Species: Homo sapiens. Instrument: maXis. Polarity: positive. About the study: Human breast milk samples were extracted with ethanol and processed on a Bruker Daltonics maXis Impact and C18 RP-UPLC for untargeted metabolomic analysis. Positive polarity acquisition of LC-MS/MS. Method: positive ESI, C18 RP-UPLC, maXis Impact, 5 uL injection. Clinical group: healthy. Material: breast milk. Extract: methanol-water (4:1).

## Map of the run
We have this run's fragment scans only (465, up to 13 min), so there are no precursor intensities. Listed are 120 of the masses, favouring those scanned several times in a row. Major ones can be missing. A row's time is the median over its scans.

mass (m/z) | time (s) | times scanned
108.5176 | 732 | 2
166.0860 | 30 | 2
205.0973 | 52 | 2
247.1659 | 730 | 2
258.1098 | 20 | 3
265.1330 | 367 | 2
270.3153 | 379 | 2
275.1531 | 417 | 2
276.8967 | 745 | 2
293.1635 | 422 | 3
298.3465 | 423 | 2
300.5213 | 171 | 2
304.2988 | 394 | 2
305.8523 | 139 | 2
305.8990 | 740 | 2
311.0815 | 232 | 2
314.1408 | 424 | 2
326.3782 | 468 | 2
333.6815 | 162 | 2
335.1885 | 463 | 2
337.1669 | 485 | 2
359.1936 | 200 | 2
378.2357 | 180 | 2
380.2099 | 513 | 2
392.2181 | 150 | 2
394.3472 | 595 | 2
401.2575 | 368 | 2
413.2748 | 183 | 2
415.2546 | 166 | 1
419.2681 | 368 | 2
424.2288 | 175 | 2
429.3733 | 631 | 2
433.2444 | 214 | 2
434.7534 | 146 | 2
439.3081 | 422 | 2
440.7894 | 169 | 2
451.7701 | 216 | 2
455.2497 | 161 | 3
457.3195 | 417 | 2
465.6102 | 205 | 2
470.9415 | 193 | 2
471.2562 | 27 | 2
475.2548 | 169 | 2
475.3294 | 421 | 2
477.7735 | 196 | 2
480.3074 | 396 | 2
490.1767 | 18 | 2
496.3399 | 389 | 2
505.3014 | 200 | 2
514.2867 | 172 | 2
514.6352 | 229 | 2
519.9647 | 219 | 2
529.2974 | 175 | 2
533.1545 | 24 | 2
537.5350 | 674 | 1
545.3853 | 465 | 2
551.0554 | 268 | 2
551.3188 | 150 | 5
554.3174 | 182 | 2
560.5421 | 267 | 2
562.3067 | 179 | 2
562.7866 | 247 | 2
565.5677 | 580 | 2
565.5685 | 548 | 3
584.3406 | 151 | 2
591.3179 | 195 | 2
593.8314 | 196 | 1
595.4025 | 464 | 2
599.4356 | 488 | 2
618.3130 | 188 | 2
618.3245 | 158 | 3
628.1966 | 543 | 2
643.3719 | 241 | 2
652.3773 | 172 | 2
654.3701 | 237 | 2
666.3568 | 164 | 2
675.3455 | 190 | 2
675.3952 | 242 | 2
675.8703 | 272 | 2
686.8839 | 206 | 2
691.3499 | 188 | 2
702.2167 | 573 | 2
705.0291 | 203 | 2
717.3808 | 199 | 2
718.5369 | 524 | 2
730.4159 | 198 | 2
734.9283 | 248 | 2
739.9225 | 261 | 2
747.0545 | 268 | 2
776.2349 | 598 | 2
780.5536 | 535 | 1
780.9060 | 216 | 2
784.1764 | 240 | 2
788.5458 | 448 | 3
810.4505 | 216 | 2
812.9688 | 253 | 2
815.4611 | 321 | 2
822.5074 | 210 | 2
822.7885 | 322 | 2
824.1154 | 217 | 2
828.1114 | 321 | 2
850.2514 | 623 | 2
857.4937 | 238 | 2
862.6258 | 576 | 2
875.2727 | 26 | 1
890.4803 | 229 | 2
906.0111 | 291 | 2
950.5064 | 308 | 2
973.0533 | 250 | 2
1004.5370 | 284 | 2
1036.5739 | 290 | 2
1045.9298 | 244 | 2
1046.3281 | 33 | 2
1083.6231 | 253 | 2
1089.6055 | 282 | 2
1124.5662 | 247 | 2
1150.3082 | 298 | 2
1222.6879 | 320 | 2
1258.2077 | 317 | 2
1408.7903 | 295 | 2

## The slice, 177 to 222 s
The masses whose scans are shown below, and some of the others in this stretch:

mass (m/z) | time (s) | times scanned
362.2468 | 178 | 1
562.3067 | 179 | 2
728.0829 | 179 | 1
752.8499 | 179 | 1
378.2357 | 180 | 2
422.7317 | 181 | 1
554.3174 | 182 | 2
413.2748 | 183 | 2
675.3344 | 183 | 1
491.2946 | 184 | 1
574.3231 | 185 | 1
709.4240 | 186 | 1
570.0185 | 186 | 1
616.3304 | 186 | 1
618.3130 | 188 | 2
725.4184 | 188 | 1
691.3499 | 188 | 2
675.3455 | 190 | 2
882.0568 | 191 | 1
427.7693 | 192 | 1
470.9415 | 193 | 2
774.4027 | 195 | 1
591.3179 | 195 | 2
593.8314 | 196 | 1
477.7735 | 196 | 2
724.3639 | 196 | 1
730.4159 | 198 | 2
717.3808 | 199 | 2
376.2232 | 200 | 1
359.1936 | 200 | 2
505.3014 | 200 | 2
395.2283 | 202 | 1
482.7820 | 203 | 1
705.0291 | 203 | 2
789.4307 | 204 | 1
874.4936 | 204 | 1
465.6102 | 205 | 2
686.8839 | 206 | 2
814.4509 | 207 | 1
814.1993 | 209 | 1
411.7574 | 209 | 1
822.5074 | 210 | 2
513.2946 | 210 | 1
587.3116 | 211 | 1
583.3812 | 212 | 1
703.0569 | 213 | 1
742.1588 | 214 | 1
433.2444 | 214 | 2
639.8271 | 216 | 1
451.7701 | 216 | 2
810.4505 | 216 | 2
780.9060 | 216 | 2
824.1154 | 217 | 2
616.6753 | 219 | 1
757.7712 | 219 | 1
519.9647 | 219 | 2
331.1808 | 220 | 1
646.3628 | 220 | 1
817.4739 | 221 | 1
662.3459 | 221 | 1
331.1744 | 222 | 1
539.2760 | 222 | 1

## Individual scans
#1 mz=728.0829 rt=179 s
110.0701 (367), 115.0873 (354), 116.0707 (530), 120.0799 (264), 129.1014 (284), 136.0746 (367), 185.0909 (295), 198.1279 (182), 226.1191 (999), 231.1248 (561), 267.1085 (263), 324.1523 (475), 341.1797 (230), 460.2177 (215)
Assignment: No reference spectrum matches. No formula scored well. By mass alone: 120.0799 C8H10N+, 116.0707 C5H10NO2+. Commonly read as 120.0799 (phenylalanine immonium), though other structures fit.

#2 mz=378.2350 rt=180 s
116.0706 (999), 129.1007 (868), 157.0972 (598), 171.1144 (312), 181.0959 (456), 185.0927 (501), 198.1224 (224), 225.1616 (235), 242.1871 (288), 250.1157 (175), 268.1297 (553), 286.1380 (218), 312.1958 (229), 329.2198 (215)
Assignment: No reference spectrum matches. Formula candidates: C15H32N5O6+, score 0.09. By mass alone: 157.0972 C7H13N2O2+, 116.0706 C5H10NO2+.

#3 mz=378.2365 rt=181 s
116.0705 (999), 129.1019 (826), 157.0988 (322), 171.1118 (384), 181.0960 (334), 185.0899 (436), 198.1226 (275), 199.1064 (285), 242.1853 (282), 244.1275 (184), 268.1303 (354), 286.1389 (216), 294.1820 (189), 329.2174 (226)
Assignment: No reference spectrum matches. No formula scored well. By mass alone: 116.0705 C5H10NO2+.

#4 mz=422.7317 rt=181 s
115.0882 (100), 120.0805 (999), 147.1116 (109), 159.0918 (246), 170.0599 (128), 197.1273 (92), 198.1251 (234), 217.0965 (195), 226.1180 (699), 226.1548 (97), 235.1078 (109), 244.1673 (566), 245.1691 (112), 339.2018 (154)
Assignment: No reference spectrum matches. No formula scored well. By mass alone: 159.0918 C10H11N2+, 120.0805 C8H10N+. Commonly read as 159.0918 (tryptophan immonium), 120.0805 (phenylalanine immonium), though other structures fit.

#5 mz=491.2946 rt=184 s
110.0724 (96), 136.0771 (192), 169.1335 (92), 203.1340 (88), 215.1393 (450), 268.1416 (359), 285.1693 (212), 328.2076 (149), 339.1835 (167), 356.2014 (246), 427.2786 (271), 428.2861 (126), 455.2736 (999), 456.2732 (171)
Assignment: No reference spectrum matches. No formula scored well. Losses from the precursor: 2 H2O to 455.2736, CH2O2 + H2O to 427.2786. By mass alone: 169.1335 C9H17N2O+.

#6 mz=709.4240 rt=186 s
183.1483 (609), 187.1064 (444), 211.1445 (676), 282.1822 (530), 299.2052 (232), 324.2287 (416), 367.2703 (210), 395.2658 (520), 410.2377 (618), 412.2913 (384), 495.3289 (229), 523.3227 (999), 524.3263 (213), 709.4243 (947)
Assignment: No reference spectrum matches. No formula scored well.

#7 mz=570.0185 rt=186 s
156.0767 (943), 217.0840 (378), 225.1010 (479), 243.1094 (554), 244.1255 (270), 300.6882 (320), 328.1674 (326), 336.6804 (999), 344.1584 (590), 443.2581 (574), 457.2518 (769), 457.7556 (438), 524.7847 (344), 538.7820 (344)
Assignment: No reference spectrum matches. No formula scored well.

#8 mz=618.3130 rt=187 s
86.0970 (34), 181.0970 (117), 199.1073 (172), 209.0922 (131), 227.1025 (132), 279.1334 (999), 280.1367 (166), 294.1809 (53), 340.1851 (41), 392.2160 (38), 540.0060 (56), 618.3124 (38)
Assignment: [M+H]+ of C30H43N5O9; a weak lead is CC(C)CC(NC(=O)C(CCC(=O)O)NC(=O)C1CCCN1)C(=O)N1CCCC1C(=O)NC(Cc1ccc(O)cc1)C(=O)O or something close to it. Confidence 0.52.
Possible structures for C30H43N5O9 [M+H]+ (probability): CC(C)CC(NC(=O)C(CCC(=O)O)NC(=O)C1CCCN1)C(=O)N1CCCC1C(=O)NC(Cc1ccc(O)cc1)C(=O)O: 0.08; CC(C)CC(NC(=O)C1CCCN1C(=O)C(N)CCC(=O)O)C(=O)N1CCCC1C(=O)NC(Cc1ccc(O)cc1)C(=O)O (in silico): 0.05; CCC(C)C(NC(=O)C1CCCN1C(=O)C(N)CCC(=O)O)C(=O)N1CCCC1C(=O)NC(Cc1ccc(O)cc1)C(=O)O (in silico): 0.04; not listed: 0.83
Peaks: 618.3124: precursor; 340.1851: C16H26N3O5+; 294.1809: C15H24N3O3+; 279.1334: C14H19N2O4+; 227.1025: C10H15N2O4+; 209.0922: C10H13N2O3+; 199.1073: C9H15N2O3+; 181.0970: C9H13N2O2+

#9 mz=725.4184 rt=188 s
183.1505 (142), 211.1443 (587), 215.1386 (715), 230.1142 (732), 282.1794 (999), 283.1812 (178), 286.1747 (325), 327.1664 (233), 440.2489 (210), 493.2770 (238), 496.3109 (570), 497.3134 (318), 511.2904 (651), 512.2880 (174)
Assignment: Likely formula C33H56N8O10 ([M+H]+, ion C33H57N8O10+). Confidence 0.77.
Peaks: 511.2904: C27H43O9+; 497.3134: C28H41N4O4+; 215.1386: C10H19N2O3+; 211.1443: C11H19N2O2+

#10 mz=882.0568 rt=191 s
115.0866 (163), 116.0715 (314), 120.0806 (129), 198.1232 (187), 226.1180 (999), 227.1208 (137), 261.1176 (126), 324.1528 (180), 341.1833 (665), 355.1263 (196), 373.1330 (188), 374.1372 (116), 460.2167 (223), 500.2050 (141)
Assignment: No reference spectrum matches. No formula scored well. By mass alone: 120.0806 C8H10N+, 115.0866 C5H11N2O+.

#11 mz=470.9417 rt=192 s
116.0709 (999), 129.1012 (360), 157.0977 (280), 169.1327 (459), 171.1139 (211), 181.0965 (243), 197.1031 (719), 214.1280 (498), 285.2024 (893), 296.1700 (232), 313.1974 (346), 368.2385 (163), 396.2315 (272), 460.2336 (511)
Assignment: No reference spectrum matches. No formula scored well. By mass alone: 116.0709 C5H10NO2+.

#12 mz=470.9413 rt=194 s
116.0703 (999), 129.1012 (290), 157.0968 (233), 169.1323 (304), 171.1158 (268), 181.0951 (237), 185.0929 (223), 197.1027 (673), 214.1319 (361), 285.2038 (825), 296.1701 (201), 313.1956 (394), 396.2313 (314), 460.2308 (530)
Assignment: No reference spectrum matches. No formula scored well. By mass alone: 171.1158 C13H15+, 116.0703 C5H10NO2+.

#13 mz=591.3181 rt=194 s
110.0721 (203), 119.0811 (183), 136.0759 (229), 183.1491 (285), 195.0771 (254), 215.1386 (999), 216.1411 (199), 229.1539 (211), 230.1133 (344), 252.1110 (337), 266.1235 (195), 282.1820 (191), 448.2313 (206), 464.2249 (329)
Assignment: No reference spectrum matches. No formula scored well. By mass alone: 136.0759 C8H10NO+, 119.0811 C4H11N2O2+. Commonly read as 136.0759 (tyrosine immonium), though other structures fit.

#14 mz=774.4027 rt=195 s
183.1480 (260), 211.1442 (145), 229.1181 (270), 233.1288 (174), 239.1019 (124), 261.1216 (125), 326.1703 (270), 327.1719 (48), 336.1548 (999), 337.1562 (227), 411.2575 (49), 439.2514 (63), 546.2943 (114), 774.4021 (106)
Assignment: Likely formula C37H55N7O11 ([M+H]+, ion C37H56N7O11+). Confidence 0.97. Class: Polypeptides.
Peaks: 774.4021: precursor; 239.1019: C11H15N2O4+; 233.1288: C13H17N2O2+; 211.1442: C11H19N2O2+

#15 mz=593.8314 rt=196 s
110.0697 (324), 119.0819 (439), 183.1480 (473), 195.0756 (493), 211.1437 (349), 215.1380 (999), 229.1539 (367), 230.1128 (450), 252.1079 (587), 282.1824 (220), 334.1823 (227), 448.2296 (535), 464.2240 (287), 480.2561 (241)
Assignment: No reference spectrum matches. No formula scored well.

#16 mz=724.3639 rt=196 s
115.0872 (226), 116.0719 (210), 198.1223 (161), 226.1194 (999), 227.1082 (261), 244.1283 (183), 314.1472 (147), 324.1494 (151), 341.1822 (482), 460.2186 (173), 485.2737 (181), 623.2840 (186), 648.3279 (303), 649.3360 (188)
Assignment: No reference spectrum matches. No formula scored well. By mass alone: 115.0872 C5H11N2O+.

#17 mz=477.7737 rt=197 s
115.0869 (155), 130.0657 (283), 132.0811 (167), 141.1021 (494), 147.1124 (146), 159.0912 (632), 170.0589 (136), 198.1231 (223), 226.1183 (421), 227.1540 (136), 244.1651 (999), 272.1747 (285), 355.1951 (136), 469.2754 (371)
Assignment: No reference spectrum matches. No formula scored well. By mass alone: 159.0912 C10H11N2+, 147.1124 C6H15N2O2+, 141.1021 C7H13N2O+, 132.0811 C9H10N+, 130.0657 C9H8N+, 115.0869 C5H11N2O+. Commonly read as 159.0912 (tryptophan immonium), 130.0657 (indole methylene), though other structures fit.

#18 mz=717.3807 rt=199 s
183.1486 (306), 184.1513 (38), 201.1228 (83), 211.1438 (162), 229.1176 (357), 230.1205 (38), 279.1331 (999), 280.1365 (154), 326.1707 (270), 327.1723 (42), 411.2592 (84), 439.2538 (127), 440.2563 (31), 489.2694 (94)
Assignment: Likely formula C35H52N6O10 ([M+H]+, ion C35H53N6O10+). Confidence 0.98.
Possible structures for C35H52N6O10 [M+H]+ (probability): CCC(C)C(NC(=O)C1CCCN1C(=O)C(CCC(=O)O)NC(=O)C(N)C(C)C)C(=O)N1CCCC1C(=O)NC(Cc1ccc(O)cc1)C(=O)O: 0.44; CC(C)CC(NC(=O)C1CCCN1C(=O)C(CCC(=O)O)NC(=O)C(N)C(C)C)C(=O)N1CCCC1C(=O)NC(Cc1ccc(O)cc1)C(=O)O: 0.12; not listed: 0.44
Peaks: 326.1707: C15H24N3O5+; 279.1331: C14H19N2O4+; 229.1176: C10H17N2O4+; 211.1438: C11H19N2O2+; 201.1228: C9H17N2O3+

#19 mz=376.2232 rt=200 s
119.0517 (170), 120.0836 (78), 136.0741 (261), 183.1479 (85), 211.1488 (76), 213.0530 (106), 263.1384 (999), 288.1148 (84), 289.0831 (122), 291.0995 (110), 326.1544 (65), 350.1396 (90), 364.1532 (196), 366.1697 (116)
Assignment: Likely formula C20H29N3O4 ([M+H]+, ion C20H30N3O4+).

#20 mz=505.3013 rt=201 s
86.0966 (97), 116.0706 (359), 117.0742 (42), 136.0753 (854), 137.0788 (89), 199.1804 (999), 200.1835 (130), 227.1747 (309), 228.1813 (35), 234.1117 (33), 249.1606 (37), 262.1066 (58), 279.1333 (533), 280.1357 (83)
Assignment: Likely formula C26H40N4O6 ([M+H]+, ion C26H41N4O6+). Confidence 0.98.
Peaks: 279.1333: C14H19N2O4+; 262.1066: C14H16NO4+; 227.1747: C12H23N2O2+; 199.1804: C11H23N2O+; 136.0753: C8H10NO+; 116.0706: C5H10NO2+; 86.0966: C5H12N+

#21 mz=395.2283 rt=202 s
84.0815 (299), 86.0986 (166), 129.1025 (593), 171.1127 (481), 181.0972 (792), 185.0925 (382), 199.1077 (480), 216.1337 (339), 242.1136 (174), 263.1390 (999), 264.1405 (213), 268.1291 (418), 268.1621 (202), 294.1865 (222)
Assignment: Ion formula probably C19H31N4O5+. Confidence 0.66.
Peaks: 268.1291: C12H18N3O4+; 263.1390: C14H19N2O3+; 242.1136: C10H16N3O4+; 216.1337: C9H18N3O3+; 199.1077: C9H15N2O3+; 185.0925: C8H13N2O3+; 181.0972: C9H13N2O2+; 171.1127: C8H15N2O2+; 129.1025: C6H13N2O+; 84.0815: C5H10N+

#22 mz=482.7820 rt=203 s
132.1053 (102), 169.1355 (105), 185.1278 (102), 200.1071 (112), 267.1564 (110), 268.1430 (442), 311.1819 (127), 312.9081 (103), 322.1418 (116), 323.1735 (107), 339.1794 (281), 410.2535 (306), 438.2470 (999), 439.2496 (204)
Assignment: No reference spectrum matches. No formula scored well.

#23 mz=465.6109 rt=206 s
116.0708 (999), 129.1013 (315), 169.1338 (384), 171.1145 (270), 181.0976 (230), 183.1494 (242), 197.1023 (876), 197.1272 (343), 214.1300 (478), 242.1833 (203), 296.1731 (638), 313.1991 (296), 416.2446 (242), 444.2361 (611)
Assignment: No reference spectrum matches. No formula scored well. By mass alone: 169.1338 C9H17N2O+, 116.0708 C5H10NO2+.

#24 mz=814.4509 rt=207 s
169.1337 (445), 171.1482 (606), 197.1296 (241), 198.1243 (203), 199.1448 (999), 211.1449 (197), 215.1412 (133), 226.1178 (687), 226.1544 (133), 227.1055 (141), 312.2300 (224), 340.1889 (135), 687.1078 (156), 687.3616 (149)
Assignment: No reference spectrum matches. No formula scored well. By mass alone: 169.1337 C9H17N2O+.

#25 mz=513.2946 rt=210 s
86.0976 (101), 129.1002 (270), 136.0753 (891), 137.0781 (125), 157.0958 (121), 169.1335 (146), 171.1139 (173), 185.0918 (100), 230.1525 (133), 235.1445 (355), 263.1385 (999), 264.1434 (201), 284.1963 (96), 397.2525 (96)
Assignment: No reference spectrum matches. No formula scored well. By mass alone: 169.1335 C9H17N2O+.

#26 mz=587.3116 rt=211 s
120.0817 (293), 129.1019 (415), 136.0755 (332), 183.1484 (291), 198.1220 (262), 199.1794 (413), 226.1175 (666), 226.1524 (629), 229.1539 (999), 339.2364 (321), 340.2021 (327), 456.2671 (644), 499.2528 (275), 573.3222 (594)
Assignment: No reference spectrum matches. No formula scored well.

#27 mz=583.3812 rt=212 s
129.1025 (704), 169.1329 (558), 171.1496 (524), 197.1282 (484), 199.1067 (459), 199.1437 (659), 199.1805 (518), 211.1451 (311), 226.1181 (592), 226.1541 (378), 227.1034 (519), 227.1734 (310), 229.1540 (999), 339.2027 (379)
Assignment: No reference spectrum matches. Formula candidates: C28H51N6O7+, score 0.15. By mass alone: 171.1496 C9H19N2O+, 129.1025 C6H13N2O+.

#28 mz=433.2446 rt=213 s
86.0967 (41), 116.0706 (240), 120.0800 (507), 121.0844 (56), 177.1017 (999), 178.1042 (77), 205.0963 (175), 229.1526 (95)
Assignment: Likely formula C22H32N4O5 ([M+H]+, ion C22H33N4O5+). Confidence 0.99.
Possible structures for C22H32N4O5 [M+H]+ (probability): CC(C)CC(NC(=O)C(Cc1ccccc1)NC(=O)CN)C(=O)N1CCCC1C(=O)O (in silico): 0.12; CCC(C)C(NC(=O)C(Cc1ccccc1)NC(=O)CN)C(=O)N1CCCC1C(=O)O (in silico): 0.08; not listed: 0.80
Peaks: 205.0963: C11H13N2O2+; 177.1017: C10H13N2O+; 120.0800: C8H10N+; 116.0706: C5H10NO2+; 86.0967: C5H12N+

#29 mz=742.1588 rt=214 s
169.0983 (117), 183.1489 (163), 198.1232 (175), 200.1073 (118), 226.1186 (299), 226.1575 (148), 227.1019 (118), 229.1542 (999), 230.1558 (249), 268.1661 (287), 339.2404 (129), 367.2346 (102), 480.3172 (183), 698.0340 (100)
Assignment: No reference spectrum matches. No formula scored well.

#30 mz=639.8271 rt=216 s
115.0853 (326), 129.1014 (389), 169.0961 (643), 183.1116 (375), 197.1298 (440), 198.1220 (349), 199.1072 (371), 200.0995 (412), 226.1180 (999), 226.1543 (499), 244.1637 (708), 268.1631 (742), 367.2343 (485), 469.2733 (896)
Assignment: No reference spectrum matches. No formula scored well.

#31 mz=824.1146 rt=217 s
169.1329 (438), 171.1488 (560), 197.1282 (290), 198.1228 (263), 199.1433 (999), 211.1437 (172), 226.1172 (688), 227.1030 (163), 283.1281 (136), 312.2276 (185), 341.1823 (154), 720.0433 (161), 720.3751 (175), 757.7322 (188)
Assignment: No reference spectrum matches. No formula scored well.

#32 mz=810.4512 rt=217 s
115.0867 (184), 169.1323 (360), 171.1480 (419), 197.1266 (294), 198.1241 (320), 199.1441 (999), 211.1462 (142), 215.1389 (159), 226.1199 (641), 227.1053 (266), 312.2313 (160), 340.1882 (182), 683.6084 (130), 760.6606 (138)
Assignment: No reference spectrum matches. No formula scored well. By mass alone: 115.0867 C5H11N2O+.

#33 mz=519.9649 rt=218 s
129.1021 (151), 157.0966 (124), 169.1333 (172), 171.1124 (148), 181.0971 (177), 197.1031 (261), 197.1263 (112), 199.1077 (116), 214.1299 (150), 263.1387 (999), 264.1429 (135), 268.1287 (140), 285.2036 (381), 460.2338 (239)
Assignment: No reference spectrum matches. No formula scored well. By mass alone: 129.1021 C6H13N2O+.

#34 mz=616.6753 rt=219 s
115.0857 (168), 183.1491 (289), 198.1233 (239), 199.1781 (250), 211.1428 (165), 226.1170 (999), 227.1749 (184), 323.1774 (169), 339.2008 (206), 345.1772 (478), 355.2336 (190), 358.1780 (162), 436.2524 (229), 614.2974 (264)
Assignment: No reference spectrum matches. No formula scored well. By mass alone: 115.0857 C5H11N2O+.

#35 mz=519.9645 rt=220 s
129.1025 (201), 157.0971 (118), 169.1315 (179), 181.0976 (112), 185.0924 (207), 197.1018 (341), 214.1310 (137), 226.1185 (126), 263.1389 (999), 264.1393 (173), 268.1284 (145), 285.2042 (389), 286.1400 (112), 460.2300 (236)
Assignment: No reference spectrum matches. No formula scored well. By mass alone: 157.0971 C7H13N2O2+, 129.1025 C6H13N2O+.

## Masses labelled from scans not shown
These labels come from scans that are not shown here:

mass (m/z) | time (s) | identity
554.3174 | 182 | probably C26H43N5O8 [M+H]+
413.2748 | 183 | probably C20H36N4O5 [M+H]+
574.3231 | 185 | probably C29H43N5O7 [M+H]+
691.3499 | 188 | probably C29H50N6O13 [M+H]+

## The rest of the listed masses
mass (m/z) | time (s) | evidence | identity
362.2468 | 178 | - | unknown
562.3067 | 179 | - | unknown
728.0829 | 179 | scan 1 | unknown
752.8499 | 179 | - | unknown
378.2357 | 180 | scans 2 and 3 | unknown
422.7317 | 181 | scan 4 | unknown
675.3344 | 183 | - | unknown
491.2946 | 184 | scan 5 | unknown
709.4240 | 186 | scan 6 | unknown
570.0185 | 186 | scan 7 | unknown
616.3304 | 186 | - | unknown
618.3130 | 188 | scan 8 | tentatively CC(C)CC(NC(=O)C(CCC(=O)O)NC(=O)C1CCCN1)C(=O)N1CCCC1C(=O)NC(Cc1ccc(O)cc1)C(=O)O or an isomer, C30H43N5O9 [M+H]+
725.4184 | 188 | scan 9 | probably C33H56N8O10 [M+H]+
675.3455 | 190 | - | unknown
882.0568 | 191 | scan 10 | unknown
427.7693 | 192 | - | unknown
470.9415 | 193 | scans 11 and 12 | unknown
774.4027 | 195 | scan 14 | probably C37H55N7O11 [M+H]+
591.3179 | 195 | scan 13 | unknown
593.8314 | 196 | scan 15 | unknown
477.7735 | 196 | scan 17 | unknown
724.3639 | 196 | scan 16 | unknown
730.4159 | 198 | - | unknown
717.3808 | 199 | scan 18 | probably C35H52N6O10 [M+H]+
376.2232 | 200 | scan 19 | probably C20H29N3O4 [M+H]+
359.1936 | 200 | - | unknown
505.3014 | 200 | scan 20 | probably C26H40N4O6 [M+H]+
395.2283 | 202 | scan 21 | tentatively C19H31N4O5+
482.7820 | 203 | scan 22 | unknown
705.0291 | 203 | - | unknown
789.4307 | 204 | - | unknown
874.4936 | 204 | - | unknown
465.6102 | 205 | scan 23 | unknown
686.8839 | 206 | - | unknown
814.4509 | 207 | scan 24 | unknown
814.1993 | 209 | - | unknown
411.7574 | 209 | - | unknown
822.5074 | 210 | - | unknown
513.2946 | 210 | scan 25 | unknown
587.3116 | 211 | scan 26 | unknown
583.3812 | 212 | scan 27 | unknown
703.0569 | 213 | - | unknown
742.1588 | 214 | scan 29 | unknown
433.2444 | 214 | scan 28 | probably C22H32N4O5 [M+H]+
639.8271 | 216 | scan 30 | unknown
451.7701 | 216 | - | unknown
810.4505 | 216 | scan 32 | unknown
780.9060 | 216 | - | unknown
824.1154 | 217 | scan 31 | unknown
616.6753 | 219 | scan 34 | unknown
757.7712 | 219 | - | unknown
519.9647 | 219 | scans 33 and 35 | unknown
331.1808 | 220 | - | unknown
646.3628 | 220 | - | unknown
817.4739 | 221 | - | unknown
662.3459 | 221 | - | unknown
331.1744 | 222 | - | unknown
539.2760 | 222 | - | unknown